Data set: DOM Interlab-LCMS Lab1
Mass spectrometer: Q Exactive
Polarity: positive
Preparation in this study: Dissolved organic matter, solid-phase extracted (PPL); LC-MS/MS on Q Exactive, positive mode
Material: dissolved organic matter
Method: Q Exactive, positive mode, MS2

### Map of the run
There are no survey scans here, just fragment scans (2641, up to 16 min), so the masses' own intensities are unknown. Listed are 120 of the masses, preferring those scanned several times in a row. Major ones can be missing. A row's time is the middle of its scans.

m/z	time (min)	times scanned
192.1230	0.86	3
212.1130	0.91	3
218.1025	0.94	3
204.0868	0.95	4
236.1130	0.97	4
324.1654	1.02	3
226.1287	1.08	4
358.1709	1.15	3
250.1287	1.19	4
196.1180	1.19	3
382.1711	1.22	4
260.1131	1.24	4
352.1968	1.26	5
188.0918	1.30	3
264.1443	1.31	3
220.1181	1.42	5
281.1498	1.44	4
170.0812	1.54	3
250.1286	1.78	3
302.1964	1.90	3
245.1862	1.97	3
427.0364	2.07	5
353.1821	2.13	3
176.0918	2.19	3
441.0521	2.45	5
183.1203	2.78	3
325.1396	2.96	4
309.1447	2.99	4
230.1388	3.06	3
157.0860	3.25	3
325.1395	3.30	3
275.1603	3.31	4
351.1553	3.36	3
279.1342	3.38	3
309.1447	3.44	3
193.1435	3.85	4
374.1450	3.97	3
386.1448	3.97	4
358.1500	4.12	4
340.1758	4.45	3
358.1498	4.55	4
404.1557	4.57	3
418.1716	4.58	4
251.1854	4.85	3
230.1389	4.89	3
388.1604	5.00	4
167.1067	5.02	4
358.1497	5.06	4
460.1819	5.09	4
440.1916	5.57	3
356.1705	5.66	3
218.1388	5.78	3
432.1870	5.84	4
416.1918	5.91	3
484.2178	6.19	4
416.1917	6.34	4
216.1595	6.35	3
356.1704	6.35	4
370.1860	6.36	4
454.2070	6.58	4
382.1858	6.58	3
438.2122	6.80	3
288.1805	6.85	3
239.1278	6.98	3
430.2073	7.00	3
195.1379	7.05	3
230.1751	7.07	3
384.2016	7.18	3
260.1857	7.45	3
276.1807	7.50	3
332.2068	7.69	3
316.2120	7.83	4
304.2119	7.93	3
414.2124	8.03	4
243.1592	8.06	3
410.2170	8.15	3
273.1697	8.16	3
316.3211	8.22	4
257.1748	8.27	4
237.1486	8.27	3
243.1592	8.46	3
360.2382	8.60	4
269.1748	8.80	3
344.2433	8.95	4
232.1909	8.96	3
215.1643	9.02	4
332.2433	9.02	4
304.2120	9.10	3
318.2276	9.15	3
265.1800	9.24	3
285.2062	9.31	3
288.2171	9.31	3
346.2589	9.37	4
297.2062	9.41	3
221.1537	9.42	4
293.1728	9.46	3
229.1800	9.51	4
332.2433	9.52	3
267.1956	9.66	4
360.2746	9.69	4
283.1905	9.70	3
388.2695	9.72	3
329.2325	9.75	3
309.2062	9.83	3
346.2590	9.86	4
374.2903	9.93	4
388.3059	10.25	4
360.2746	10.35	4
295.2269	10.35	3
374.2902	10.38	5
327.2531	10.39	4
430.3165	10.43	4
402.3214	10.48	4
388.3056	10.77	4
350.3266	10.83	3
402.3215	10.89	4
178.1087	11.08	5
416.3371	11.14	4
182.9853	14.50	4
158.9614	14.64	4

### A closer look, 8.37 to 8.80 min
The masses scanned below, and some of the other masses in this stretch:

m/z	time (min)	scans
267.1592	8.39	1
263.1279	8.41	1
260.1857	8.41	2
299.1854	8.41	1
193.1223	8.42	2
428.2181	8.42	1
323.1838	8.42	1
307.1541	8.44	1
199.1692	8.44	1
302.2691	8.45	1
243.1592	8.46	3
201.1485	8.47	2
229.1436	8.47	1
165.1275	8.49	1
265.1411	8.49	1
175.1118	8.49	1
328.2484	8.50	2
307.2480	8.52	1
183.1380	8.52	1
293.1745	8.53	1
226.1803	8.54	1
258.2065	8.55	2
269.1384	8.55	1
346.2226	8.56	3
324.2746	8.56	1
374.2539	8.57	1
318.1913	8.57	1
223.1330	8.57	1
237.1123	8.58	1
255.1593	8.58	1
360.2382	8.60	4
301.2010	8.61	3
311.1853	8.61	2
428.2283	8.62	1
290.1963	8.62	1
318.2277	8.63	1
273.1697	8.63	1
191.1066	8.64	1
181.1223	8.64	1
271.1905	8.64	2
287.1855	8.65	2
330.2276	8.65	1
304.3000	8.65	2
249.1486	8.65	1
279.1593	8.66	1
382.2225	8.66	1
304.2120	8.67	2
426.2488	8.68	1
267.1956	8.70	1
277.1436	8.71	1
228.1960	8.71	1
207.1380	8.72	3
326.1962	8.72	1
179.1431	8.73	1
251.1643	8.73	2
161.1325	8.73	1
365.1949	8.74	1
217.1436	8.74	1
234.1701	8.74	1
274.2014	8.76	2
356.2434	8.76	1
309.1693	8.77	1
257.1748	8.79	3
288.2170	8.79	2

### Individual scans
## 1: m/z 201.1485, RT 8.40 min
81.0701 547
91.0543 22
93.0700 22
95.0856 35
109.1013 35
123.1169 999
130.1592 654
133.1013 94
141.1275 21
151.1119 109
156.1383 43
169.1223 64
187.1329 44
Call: Likely formula C11H20O3 ([M+H]+, ion C11H21O3+). Estimated probability 0.94.
Annotated peaks:
  81.0701: C6H9+
  123.1169: C9H15+ (C2H6O3 lost)
  133.1013: C10H13+
  151.1119: C10H15O+
  169.1223: C10H17O2+ (CH4O lost)
  187.1329: C10H19O3+ (CH2 lost)

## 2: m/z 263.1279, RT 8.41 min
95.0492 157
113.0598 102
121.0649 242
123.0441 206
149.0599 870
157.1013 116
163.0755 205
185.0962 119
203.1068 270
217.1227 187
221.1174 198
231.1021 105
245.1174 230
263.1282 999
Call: The ion is C15H19O4+. Estimated probability 1.00.
Annotated peaks:
  95.0492: C6H7O+
  113.0598: C6H9O2+
  121.0649: C8H9O+
  123.0441: C7H7O2+
  149.0599: C9H9O2+
  157.1013: C12H13+
  163.0755: C10H11O2+
  185.0962: C13H13O+ (C2H6O3 lost)
  203.1068: C13H15O2+ (C2H4O2 lost)
  217.1227: C14H17O2+ (CH2O2 lost)
  221.1174: C13H17O3+ (C2H2O lost)
  231.1021: C14H15O3+ (CH4O lost)
  245.1174: C15H17O3+ (H2O lost)
  263.1282: C15H19O4+ precursor

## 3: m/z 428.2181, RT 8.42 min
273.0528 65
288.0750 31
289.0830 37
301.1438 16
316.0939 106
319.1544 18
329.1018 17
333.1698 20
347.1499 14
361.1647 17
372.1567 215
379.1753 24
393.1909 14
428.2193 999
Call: Mass differences fit C4H8 to 372.1567. Candidate ion formulas, none certain: C23H30N3O5+ 0.71. Top candidate: [M+H]+ of C23H29N3O5. Under C23H30N3O5+: assigned ions: 372.1567 C19H22N3O5+, 333.1698 C19H25O5+, 319.1544 C18H23O5+, 316.0939 C15H14N3O5+, 301.1438 C18H21O4+, 289.0830 C14H13N2O5+. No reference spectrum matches.

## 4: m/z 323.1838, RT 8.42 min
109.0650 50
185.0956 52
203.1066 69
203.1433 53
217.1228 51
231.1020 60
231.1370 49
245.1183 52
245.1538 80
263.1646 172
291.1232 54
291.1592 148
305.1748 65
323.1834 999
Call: Small ions: 109.0650 C7H9O+. No confident formula. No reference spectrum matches.

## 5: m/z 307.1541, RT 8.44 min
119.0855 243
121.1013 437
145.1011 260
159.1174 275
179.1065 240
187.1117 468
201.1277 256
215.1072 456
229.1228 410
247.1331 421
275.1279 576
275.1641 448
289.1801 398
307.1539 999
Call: The ion is C17H23O5+. Estimated probability 1.00.
Annotated peaks:
  119.0855: C9H11+
  121.1013: C9H13+
  145.1011: C11H13+
  159.1174: C12H15+
  179.1065: C11H15O2+
  187.1117: C13H15O+
  201.1277: C14H17O+
  215.1072: C14H15O2+ (C3H8O3 lost)
  229.1228: C15H17O2+ (C2H6O3 lost)
  247.1331: C15H19O3+ (C2H4O2 lost)
  275.1279: C16H19O4+ (CH4O lost)
  307.1539: C17H23O5+ precursor

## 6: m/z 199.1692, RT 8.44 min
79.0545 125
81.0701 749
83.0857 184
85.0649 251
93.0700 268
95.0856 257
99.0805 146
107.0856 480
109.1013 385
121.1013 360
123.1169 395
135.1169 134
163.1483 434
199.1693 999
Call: The ion is C12H23O2+. Estimated probability 1.00.
Annotated peaks:
  79.0545: C6H7+
  81.0701: C6H9+
  83.0857: C6H11+
  85.0649: C5H9O+
  93.0700: C7H9+
  95.0856: C7H11+
  99.0805: C6H11O+
  107.0856: C8H11+
  109.1013: C8H13+ (C4H10O2 lost)
  121.1013: C9H13+
  123.1169: C9H15+ (C3H8O2 lost)
  135.1169: C10H15+
  163.1483: C12H19+ (2 H2O lost)
  199.1693: C12H23O2+ precursor

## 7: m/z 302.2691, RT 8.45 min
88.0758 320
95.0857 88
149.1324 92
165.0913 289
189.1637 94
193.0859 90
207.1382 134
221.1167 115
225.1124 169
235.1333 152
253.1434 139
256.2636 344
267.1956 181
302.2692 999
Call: Likely formula C17H35NO3 ([M+H]+, ion C17H36NO3+).

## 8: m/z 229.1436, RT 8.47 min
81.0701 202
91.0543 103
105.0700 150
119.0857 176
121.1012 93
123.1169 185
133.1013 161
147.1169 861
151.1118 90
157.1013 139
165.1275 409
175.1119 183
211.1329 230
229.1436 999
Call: C12H20O4, [M+H]+: FA 12:2;O2 or an isomer (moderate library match).
Annotated peaks:
  81.0701: C6H9+
  91.0543: C7H7+
  105.0700: C8H9+
  119.0857: C9H11+
  121.1012: C9H13+
  123.1169: C9H15+
  133.1013: C10H13+
  147.1169: C11H15+
  157.1013: C12H13+
  165.1275: C11H17O+ (CH2O2 + H2O lost)
  175.1119: C12H15O+ (3 H2O lost)
  229.1436: C12H21O4+ precursor

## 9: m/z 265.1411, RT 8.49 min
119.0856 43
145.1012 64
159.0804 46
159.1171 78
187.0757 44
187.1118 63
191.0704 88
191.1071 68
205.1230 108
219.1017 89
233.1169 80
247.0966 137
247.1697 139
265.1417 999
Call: No confident formula. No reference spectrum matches.

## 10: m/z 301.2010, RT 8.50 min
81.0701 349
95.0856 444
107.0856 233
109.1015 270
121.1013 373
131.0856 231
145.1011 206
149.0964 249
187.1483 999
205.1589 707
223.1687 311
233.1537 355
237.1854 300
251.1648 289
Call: Likely formula C16H28O5 ([M+H]+, ion C16H29O5+). Estimated probability 0.97.
Annotated peaks:
  81.0701: C6H9+
  95.0856: C7H11+
  107.0856: C8H11+
  109.1015: C8H13+
  121.1013: C9H13+
  131.0856: C10H11+
  145.1011: C11H13+
  149.0964: C10H13O+
  187.1483: C14H19+
  205.1589: C14H21O+
  223.1687: C14H23O2+ (C2H6O3 lost)
  233.1537: C15H21O2+
  237.1854: C15H25O2+ (CH2O2 + H2O lost)
  251.1648: C15H23O3+

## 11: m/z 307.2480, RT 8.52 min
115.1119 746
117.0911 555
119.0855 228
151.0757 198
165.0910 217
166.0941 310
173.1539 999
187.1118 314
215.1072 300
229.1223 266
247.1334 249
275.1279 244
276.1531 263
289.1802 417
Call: Likely formula C16H34O5 ([M+H]+, ion C16H35O5+).

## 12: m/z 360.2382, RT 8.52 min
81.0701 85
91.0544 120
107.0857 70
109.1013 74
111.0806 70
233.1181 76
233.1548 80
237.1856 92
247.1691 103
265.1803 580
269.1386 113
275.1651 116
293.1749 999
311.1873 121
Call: Likely formula C18H30O6 ([M+NH4]+, ion C18H34NO6+). Estimated probability 0.98.
Annotated peaks:
  81.0701: C6H9+
  91.0544: C7H7+
  107.0857: C8H11+
  109.1013: C8H13+
  111.0806: C7H11O+
  233.1548: C15H21O2+
  237.1856: C15H25O2+
  247.1691: C16H23O2+
  265.1803: C16H25O3+
  275.1651: C17H23O3+
  293.1749: C17H25O4+

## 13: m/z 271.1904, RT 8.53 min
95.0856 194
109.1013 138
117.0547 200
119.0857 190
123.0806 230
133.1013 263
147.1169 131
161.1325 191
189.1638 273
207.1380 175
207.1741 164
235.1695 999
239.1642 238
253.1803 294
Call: A weak lead: FA 15:2;O2, C15H26O4, [M+H]+. Estimated probability 0.65.
Annotated peaks:
  95.0856: C7H11+
  109.1013: C8H13+
  117.0547: C5H9O3+
  119.0857: C9H11+
  123.0806: C8H11O+
  133.1013: C10H13+
  147.1169: C11H15+
  161.1325: C12H17+
  189.1638: C14H21+
  207.1380: C13H19O2+
  207.1741: C14H23O+ (CH2O2 + H2O lost)
  235.1695: C15H23O2+ (2 H2O lost)
  239.1642: C14H23O3+ (CH4O lost)
  253.1803: C15H25O3+ (H2O lost)

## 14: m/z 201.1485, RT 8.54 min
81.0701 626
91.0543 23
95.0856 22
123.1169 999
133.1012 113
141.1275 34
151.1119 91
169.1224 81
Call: Likely formula C11H20O3 ([M+H]+, ion C11H21O3+). Estimated probability 0.96.
Annotated peaks:
  81.0701: C6H9+
  123.1169: C9H15+ (C2H6O3 lost)
  133.1012: C10H13+
  151.1119: C10H15O+
  169.1224: C10H17O2+ (CH4O lost)

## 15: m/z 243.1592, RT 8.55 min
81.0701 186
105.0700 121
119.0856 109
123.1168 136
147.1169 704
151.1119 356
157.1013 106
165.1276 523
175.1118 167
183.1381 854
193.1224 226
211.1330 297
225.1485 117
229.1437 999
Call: The ion is C13H23O4+. Estimated probability 1.00.
Annotated peaks:
  81.0701: C6H9+
  105.0700: C8H9+
  119.0856: C9H11+
  123.1168: C9H15+
  147.1169: C11H15+
  151.1119: C10H15O+ (C3H8O3 lost)
  157.1013: C12H13+
  165.1276: C11H17O+ (C2H6O3 lost)
  175.1118: C12H15O+
  183.1381: C11H19O2+ (C2H4O2 lost)
  193.1224: C12H17O2+
  211.1330: C12H19O3+ (CH4O lost)
  225.1485: C13H21O3+ (H2O lost)
  229.1437: C12H21O4+ (CH2 lost)

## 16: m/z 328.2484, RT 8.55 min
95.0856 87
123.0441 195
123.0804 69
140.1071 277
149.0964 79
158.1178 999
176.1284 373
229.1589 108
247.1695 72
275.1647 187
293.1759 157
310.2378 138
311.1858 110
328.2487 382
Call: Likely CC(C)CC1NC(=O)CCCCCCCC(C)OC(=O)CC1O or a close isomer (C18H33NO4, [M+H]+). Estimated probability 0.75.
Annotated peaks:
  95.0856: C7H11+
  123.0441: C7H7O2+
  123.0804: C8H11O+
  140.1071: C8H14NO+
  149.0964: C10H13O+
  158.1178: C8H16NO2+
  176.1284: C8H18NO3+
  229.1589: C16H21O+
  247.1695: C16H23O2+
  310.2378: C18H32NO3+ (H2O lost)
  328.2487: C18H34NO4+ precursor

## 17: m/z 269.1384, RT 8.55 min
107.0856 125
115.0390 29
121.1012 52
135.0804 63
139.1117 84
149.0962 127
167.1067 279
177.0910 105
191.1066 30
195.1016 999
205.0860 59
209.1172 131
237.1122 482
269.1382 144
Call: The ion is C14H21O5+. Estimated probability 1.00.
Annotated peaks:
  107.0856: C8H11+
  121.1012: C9H13+
  135.0804: C9H11O+
  139.1117: C9H15O+
  149.0962: C10H13O+
  167.1067: C10H15O2+
  177.0910: C11H13O2+ (C3H8O3 lost)
  195.1016: C11H15O3+ (C3H6O2 lost)
  205.0860: C12H13O3+
  209.1172: C12H17O3+ (C2H4O2 lost)
  237.1122: C13H17O4+ (CH4O lost)
  269.1382: C14H21O5+ precursor

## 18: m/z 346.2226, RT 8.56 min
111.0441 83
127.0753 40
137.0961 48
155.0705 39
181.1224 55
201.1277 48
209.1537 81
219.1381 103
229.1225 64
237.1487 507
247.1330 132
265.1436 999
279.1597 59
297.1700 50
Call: The ion is C17H32NO6+. Estimated probability 1.00.
Annotated peaks:
  111.0441: C6H7O2+
  127.0753: C7H11O2+
  137.0961: C9H13O+
  181.1224: C11H17O2+
  201.1277: C14H17O+
  209.1537: C13H21O2+
  219.1381: C14H19O2+
  229.1225: C15H17O2+
  237.1487: C14H21O3+
  247.1330: C15H19O3+
  265.1436: C15H21O4+
  279.1597: C16H23O4+
  297.1700: C16H25O5+

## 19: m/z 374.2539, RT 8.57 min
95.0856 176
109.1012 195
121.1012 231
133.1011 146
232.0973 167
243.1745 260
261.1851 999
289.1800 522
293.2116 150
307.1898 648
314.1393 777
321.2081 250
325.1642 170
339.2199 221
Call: Likely formula C19H32O6 ([M+NH4]+, ion C19H36NO6+). Estimated probability 0.98.
Annotated peaks:
  95.0856: C7H11+
  109.1012: C8H13+
  121.1012: C9H13+
  133.1011: C10H13+
  243.1745: C17H23O+
  261.1851: C17H25O2+
  289.1800: C18H25O3+
  293.2116: C18H29O3+
  307.1898: C18H27O4+

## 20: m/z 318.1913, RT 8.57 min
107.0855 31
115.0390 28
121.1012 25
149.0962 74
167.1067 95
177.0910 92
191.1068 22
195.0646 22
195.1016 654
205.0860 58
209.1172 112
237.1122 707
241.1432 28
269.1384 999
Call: Likely formula C15H24O6 ([M+NH4]+, ion C15H28NO6+). Estimated probability 0.99.
Annotated peaks:
  149.0962: C10H13O+
  167.1067: C10H15O2+
  205.0860: C12H13O3+
  209.1172: C12H17O3+
  237.1122: C13H17O4+
  269.1384: C14H21O5+

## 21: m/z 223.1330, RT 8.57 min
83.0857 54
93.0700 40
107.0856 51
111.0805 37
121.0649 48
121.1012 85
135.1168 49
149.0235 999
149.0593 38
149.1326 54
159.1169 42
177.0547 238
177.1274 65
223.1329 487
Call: Likely formula C13H18O3 ([M+H]+, ion C13H19O3+). Much of the strong signal is not assigned to this ion.

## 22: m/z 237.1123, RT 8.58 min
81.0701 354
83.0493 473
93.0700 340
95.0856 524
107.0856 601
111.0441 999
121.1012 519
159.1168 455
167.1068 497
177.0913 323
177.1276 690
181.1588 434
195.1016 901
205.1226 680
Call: The ion is C13H17O4+. Estimated probability 0.99.
Annotated peaks:
  81.0701: C6H9+
  83.0493: C5H7O+
  93.0700: C7H9+
  95.0856: C7H11+
  107.0856: C8H11+
  111.0441: C6H7O2+
  121.1012: C9H13+
  159.1168: C12H15+ (CH2O4 lost)
  167.1068: C10H15O2+ (C3H2O2 lost)
  177.0913: C11H13O2+ (C2H4O2 lost)
  195.1016: C11H15O3+ (C2H2O lost)

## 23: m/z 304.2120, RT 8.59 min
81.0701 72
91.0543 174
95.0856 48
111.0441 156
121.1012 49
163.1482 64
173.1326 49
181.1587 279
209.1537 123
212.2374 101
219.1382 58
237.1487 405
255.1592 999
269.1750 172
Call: The ion is C15H30NO5+. Estimated probability 1.00.
Annotated peaks:
  81.0701: C6H9+
  91.0543: C7H7+
  95.0856: C7H11+
  111.0441: C6H7O2+
  121.1012: C9H13+
  163.1482: C12H19+
  173.1326: C13H17+
  181.1587: C12H21O+
  209.1537: C13H21O2+
  219.1382: C14H19O2+
  237.1487: C14H21O3+
  255.1592: C14H23O4+
  269.1750: C15H25O4+ (H2O + NH3 lost)

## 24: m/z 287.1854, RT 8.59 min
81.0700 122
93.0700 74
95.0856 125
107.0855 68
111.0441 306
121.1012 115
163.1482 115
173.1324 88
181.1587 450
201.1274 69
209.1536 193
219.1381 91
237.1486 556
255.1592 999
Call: Likely formula C15H26O5 ([M+H]+, ion C15H27O5+). Estimated probability 0.99.
Ranked candidates for C15H26O5 [M+H]+:
  6% COC(=O)CCC(=O)CCCCCCCCCC(=O)O (in silico)
  4% 4-oxopentadecanedioic acid, O=C(O)CCCCCCCCCCC(=O)CCC(=O)O
  90% other
Annotated peaks:
  81.0700: C6H9+
  93.0700: C7H9+
  95.0856: C7H11+
  107.0855: C8H11+
  111.0441: C6H7O2+
  121.1012: C9H13+
  163.1482: C12H19+
  173.1324: C13H17+
  181.1587: C12H21O+
  201.1274: C14H17O+
  209.1536: C13H21O2+ (C2H6O3 lost)
  219.1381: C14H19O2+
  237.1486: C14H21O3+
  255.1592: C14H23O4+ (CH4O lost)

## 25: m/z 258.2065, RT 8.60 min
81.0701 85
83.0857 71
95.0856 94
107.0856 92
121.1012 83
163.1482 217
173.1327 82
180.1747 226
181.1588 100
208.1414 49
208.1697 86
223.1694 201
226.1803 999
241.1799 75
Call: The ion is C14H28NO3+. Estimated probability 1.00.
Annotated peaks:
  81.0701: C6H9+
  83.0857: C6H11+
  95.0856: C7H11+
  107.0856: C8H11+
  121.1012: C9H13+
  163.1482: C12H19+
  173.1327: C13H17+
  180.1747: C12H22N+ (C2H6O3 lost)
  181.1588: C12H21O+ (C2H7NO2 lost)
  208.1697: C13H22NO+
  223.1694: C14H23O2+ (H2O + NH3 lost)
  226.1803: C13H24NO2+ (CH4O lost)
  241.1799: C14H25O3+ (NH3 lost)

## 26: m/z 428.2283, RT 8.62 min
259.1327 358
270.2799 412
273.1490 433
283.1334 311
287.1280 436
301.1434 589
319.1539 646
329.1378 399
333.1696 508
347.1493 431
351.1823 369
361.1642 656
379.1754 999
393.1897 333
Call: Likely formula C21H30O8 ([M+NH4]+, ion C21H34NO8+). Estimated probability 0.95.
Annotated peaks:
  283.1334: C18H19O3+
  301.1434: C18H21O4+
  319.1539: C18H23O5+
  329.1378: C19H21O5+
  333.1696: C19H25O5+
  347.1493: C19H23O6+
  361.1642: C20H25O6+
  379.1754: C20H27O7+

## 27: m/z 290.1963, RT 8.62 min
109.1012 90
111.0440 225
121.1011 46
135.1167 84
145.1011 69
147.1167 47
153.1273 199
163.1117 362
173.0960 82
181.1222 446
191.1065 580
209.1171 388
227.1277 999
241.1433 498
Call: Level 3: related to the [M+NH4]+ ion of 4-Oxododecanedioic acid, O=C(O)CCCCCCCC(=O)CCC(=O)O, with +C2H4 (+28.0313 Da). Formula C14H24O5, [M+NH4]+. Treat the relationship as a lead only.
Annotated peaks:
  109.1012: C8H13+
  111.0440: C6H7O2+
  121.1011: C9H13+
  135.1167: C10H15+
  145.1011: C11H13+
  147.1167: C11H15+
  153.1273: C10H17O+
  163.1117: C11H15O+
  173.0960: C12H13O+
  181.1222: C11H17O2+
  191.1065: C12H15O2+
  209.1171: C12H17O3+
  227.1277: C12H19O4+

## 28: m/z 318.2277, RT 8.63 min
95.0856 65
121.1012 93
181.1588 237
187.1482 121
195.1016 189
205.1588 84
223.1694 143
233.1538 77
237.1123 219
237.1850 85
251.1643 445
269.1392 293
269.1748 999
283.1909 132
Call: Appears at about the same time as scan 10, and the two masses fit one molecule, C16H28O5, as [M+H]+ there and [M+NH4]+ here. That would make the ion C16H32NO5+.
Annotated peaks:
  95.0856: C7H11+
  121.1012: C9H13+
  181.1588: C12H21O+
  187.1482: C14H19+
  205.1588: C14H21O+
  223.1694: C14H23O2+
  233.1538: C15H21O2+
  237.1850: C15H25O2+
  251.1643: C15H23O3+
  269.1748: C15H25O4+
  283.1909: C16H27O4+ (H2O + NH3 lost)

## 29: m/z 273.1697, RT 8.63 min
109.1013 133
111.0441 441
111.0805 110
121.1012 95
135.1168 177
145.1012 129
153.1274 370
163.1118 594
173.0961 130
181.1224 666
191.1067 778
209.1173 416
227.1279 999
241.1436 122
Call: Comes out with scan 27, and the two masses fit one molecule, C14H24O5, as [M+NH4]+ there and [M+H]+ here. The ion is then C14H25O5+.
Annotated peaks:
  109.1013: C8H13+
  111.0441: C6H7O2+
  111.0805: C7H11O+
  121.1012: C9H13+
  135.1168: C10H15+
  145.1012: C11H13+
  153.1274: C10H17O+
  163.1118: C11H15O+
  173.0961: C12H13O+
  181.1224: C11H17O2+ (C3H8O3 lost)
  191.1067: C12H15O2+
  209.1173: C12H17O3+
  227.1279: C12H19O4+ (C2H6O lost)
  241.1436: C13H21O4+ (CH4O lost)

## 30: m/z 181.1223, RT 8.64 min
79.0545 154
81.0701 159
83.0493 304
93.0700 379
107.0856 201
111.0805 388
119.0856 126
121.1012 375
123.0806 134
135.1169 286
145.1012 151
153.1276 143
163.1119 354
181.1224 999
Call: The ion is C11H17O2+. Estimated probability 1.00.
Annotated peaks:
  79.0545: C6H7+
  81.0701: C6H9+
  83.0493: C5H7O+ (C6H10O lost)
  93.0700: C7H9+ (C4H8O2 lost)
  107.0856: C8H11+ (C3H6O2 lost)
  111.0805: C7H11O+ (C4H6O lost)
  119.0856: C9H11+ (C2H6O2 lost)
  121.1012: C9H13+ (C2H4O2 lost)
  123.0806: C8H11O+ (C3H6O lost)
  135.1169: C10H15+ (CH2O2 lost)
  145.1012: C11H13+ (2 H2O lost)
  153.1276: C10H17O+ (CO lost)
  163.1119: C11H15O+ (H2O lost)
  181.1224: C11H17O2+ precursor

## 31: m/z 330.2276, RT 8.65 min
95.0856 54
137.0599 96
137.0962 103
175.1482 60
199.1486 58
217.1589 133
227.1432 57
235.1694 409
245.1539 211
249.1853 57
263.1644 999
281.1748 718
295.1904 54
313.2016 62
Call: The ion is C17H32NO5+. Estimated probability 1.00.
Annotated peaks:
  95.0856: C7H11+
  137.0599: C8H9O2+
  137.0962: C9H13O+
  175.1482: C13H19+
  199.1486: C15H19+
  217.1589: C15H21O+
  227.1432: C16H19O+
  235.1694: C15H23O2+
  245.1539: C16H21O2+
  249.1853: C16H25O2+
  263.1644: C16H23O3+
  281.1748: C16H25O4+
  295.1904: C17H27O4+ (H2O + NH3 lost)
  313.2016: C17H29O5+ (NH3 lost)

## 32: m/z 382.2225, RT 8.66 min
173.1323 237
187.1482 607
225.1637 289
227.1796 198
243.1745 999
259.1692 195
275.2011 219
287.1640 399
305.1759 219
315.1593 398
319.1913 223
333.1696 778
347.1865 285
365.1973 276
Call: Likely formula C20H28O6 ([M+NH4]+, ion C20H32NO6+). Estimated probability 0.99.
Annotated peaks:
  173.1323: C13H17+
  187.1482: C14H19+
  225.1637: C17H21+
  227.1796: C17H23+
  243.1745: C17H23O+
  259.1692: C17H23O2+
  275.2011: C18H27O2+
  287.1640: C18H23O3+
  305.1759: C18H25O4+ (C2H7NO2 lost)
  315.1593: C19H23O4+
  319.1913: C19H27O4+ (CH5NO2 lost)
  333.1696: C19H25O5+
  347.1865: C20H27O5+ (H2O + NH3 lost)
  365.1973: C20H29O6+ (NH3 lost)

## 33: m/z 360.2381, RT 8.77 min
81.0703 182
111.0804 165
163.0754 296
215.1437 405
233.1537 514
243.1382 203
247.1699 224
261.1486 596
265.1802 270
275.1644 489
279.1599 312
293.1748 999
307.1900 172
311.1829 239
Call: Likely formula C18H30O6 ([M+NH4]+, ion C18H34NO6+). Estimated probability 0.97.
Annotated peaks:
  81.0703: C6H9+
  111.0804: C7H11O+
  163.0754: C10H11O2+
  215.1437: C15H19O+
  233.1537: C15H21O2+
  243.1382: C16H19O2+
  247.1699: C16H23O2+
  261.1486: C16H21O3+
  265.1802: C16H25O3+
  275.1644: C17H23O3+
  279.1599: C16H23O4+
  293.1748: C17H25O4+
  307.1900: C18H27O4+ (2 H2O + NH3 lost)

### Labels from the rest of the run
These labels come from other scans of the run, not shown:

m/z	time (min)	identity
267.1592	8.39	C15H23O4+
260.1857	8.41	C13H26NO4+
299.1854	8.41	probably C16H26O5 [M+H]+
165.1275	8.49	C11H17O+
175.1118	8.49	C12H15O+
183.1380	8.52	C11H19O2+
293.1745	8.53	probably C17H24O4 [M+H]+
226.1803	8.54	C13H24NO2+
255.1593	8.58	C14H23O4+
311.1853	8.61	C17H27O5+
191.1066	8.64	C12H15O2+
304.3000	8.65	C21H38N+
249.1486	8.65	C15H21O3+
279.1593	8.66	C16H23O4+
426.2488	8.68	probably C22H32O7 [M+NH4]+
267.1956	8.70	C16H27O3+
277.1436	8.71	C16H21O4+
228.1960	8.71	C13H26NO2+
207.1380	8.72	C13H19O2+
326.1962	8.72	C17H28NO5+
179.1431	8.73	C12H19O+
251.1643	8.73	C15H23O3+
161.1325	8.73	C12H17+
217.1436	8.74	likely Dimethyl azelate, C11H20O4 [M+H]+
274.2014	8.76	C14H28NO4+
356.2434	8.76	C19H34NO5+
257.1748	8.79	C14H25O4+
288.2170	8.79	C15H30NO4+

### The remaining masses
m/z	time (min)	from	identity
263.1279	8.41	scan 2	C15H19O4+
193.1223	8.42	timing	probably [M+H-2H2O]+ of the molecule that gives 229.1436 (tentatively FA 12:2;O2 or an isomer)
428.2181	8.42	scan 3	not assigned
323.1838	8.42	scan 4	not assigned
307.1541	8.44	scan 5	C17H23O5+
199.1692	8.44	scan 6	C12H23O2+
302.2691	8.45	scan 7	probably C17H35NO3 [M+H]+
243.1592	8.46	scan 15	C13H23O4+
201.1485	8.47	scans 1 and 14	probably C11H20O3 [M+H]+
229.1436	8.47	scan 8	tentatively FA 12:2;O2 or an isomer, C12H20O4 [M+H]+
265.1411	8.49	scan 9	not assigned
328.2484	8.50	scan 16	likely CC(C)CC1NC(=O)CCCCCCCC(C)OC(=O)CC1O or an isomer, C18H33NO4 [M+H]+
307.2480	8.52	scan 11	probably C16H34O5 [M+H]+
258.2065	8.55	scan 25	C14H28NO3+
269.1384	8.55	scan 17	C14H21O5+
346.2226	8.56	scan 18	C17H32NO6+
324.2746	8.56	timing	probably [M+NH4]+ of the molecule that gives 307.2480 (C16H34O5)
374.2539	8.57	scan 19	probably C19H32O6 [M+NH4]+
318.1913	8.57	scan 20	probably C15H24O6 [M+NH4]+
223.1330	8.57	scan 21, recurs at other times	probably C13H18O3 [M+H]+ (the spectrum may be mixed) (perhaps background, or a peak's tail)
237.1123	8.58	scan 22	C13H17O4+
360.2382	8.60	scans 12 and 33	probably C18H30O6 [M+NH4]+
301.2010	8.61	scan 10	probably C16H28O5 [M+H]+
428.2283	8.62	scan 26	probably C21H30O8 [M+NH4]+
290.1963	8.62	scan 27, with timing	probably [M+NH4]+ of the molecule that gives 273.1697 (C14H24O5)
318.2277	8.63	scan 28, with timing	probably [M+NH4]+ of the molecule that gives 301.2010 (C16H28O5)
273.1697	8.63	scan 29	probably C14H24O5 [M+H]+
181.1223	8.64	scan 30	C11H17O2+
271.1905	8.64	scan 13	tentatively FA 15:2;O2, C15H26O4 [M+H]+
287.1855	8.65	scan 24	probably C15H26O5 [M+H]+
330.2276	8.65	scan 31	C17H32NO5+
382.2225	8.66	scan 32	probably C20H28O6 [M+NH4]+
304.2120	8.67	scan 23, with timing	probably [M+NH4]+ of the molecule that gives 287.1855 (C15H26O5)
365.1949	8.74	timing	probably [M+H]+ of the molecule that gives 382.2225 (C20H28O6)
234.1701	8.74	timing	probably [M+NH4]+ of the molecule that gives 217.1436 (likely Dimethyl azelate)
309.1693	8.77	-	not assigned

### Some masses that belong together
- At 8.47 min, 2 masses probably come from one molecule, tentatively FA 12:2;O2 or an isomer (C12H20O4): 229.1436 [M+H]+ and 193.1223 [M+H-2H2O]+.
- At 8.52 min, 2 masses probably come from one molecule, C16H34O5: 307.2480 [M+H]+ and 324.2746 [M+NH4]+.
- At 8.61 min, 2 masses probably come from one molecule, C16H28O5: 301.2010 [M+H]+ and 318.2277 [M+NH4]+.
- At 8.63 min, 2 masses probably come from one molecule, C14H24O5: 273.1697 [M+H]+ and 290.1963 [M+NH4]+.
- At 8.65 min, 2 masses probably come from one molecule, C15H26O5: 287.1855 [M+H]+ and 304.2120 [M+NH4]+.
- At 8.66 min, 2 masses probably come from one molecule, C20H28O6: 382.2225 [M+NH4]+ and 365.1949 [M+H]+.
- At 8.74 min, 2 masses probably come from one molecule, likely Dimethyl azelate (C11H20O4): 217.1436 [M+H]+ and 234.1701 [M+NH4]+.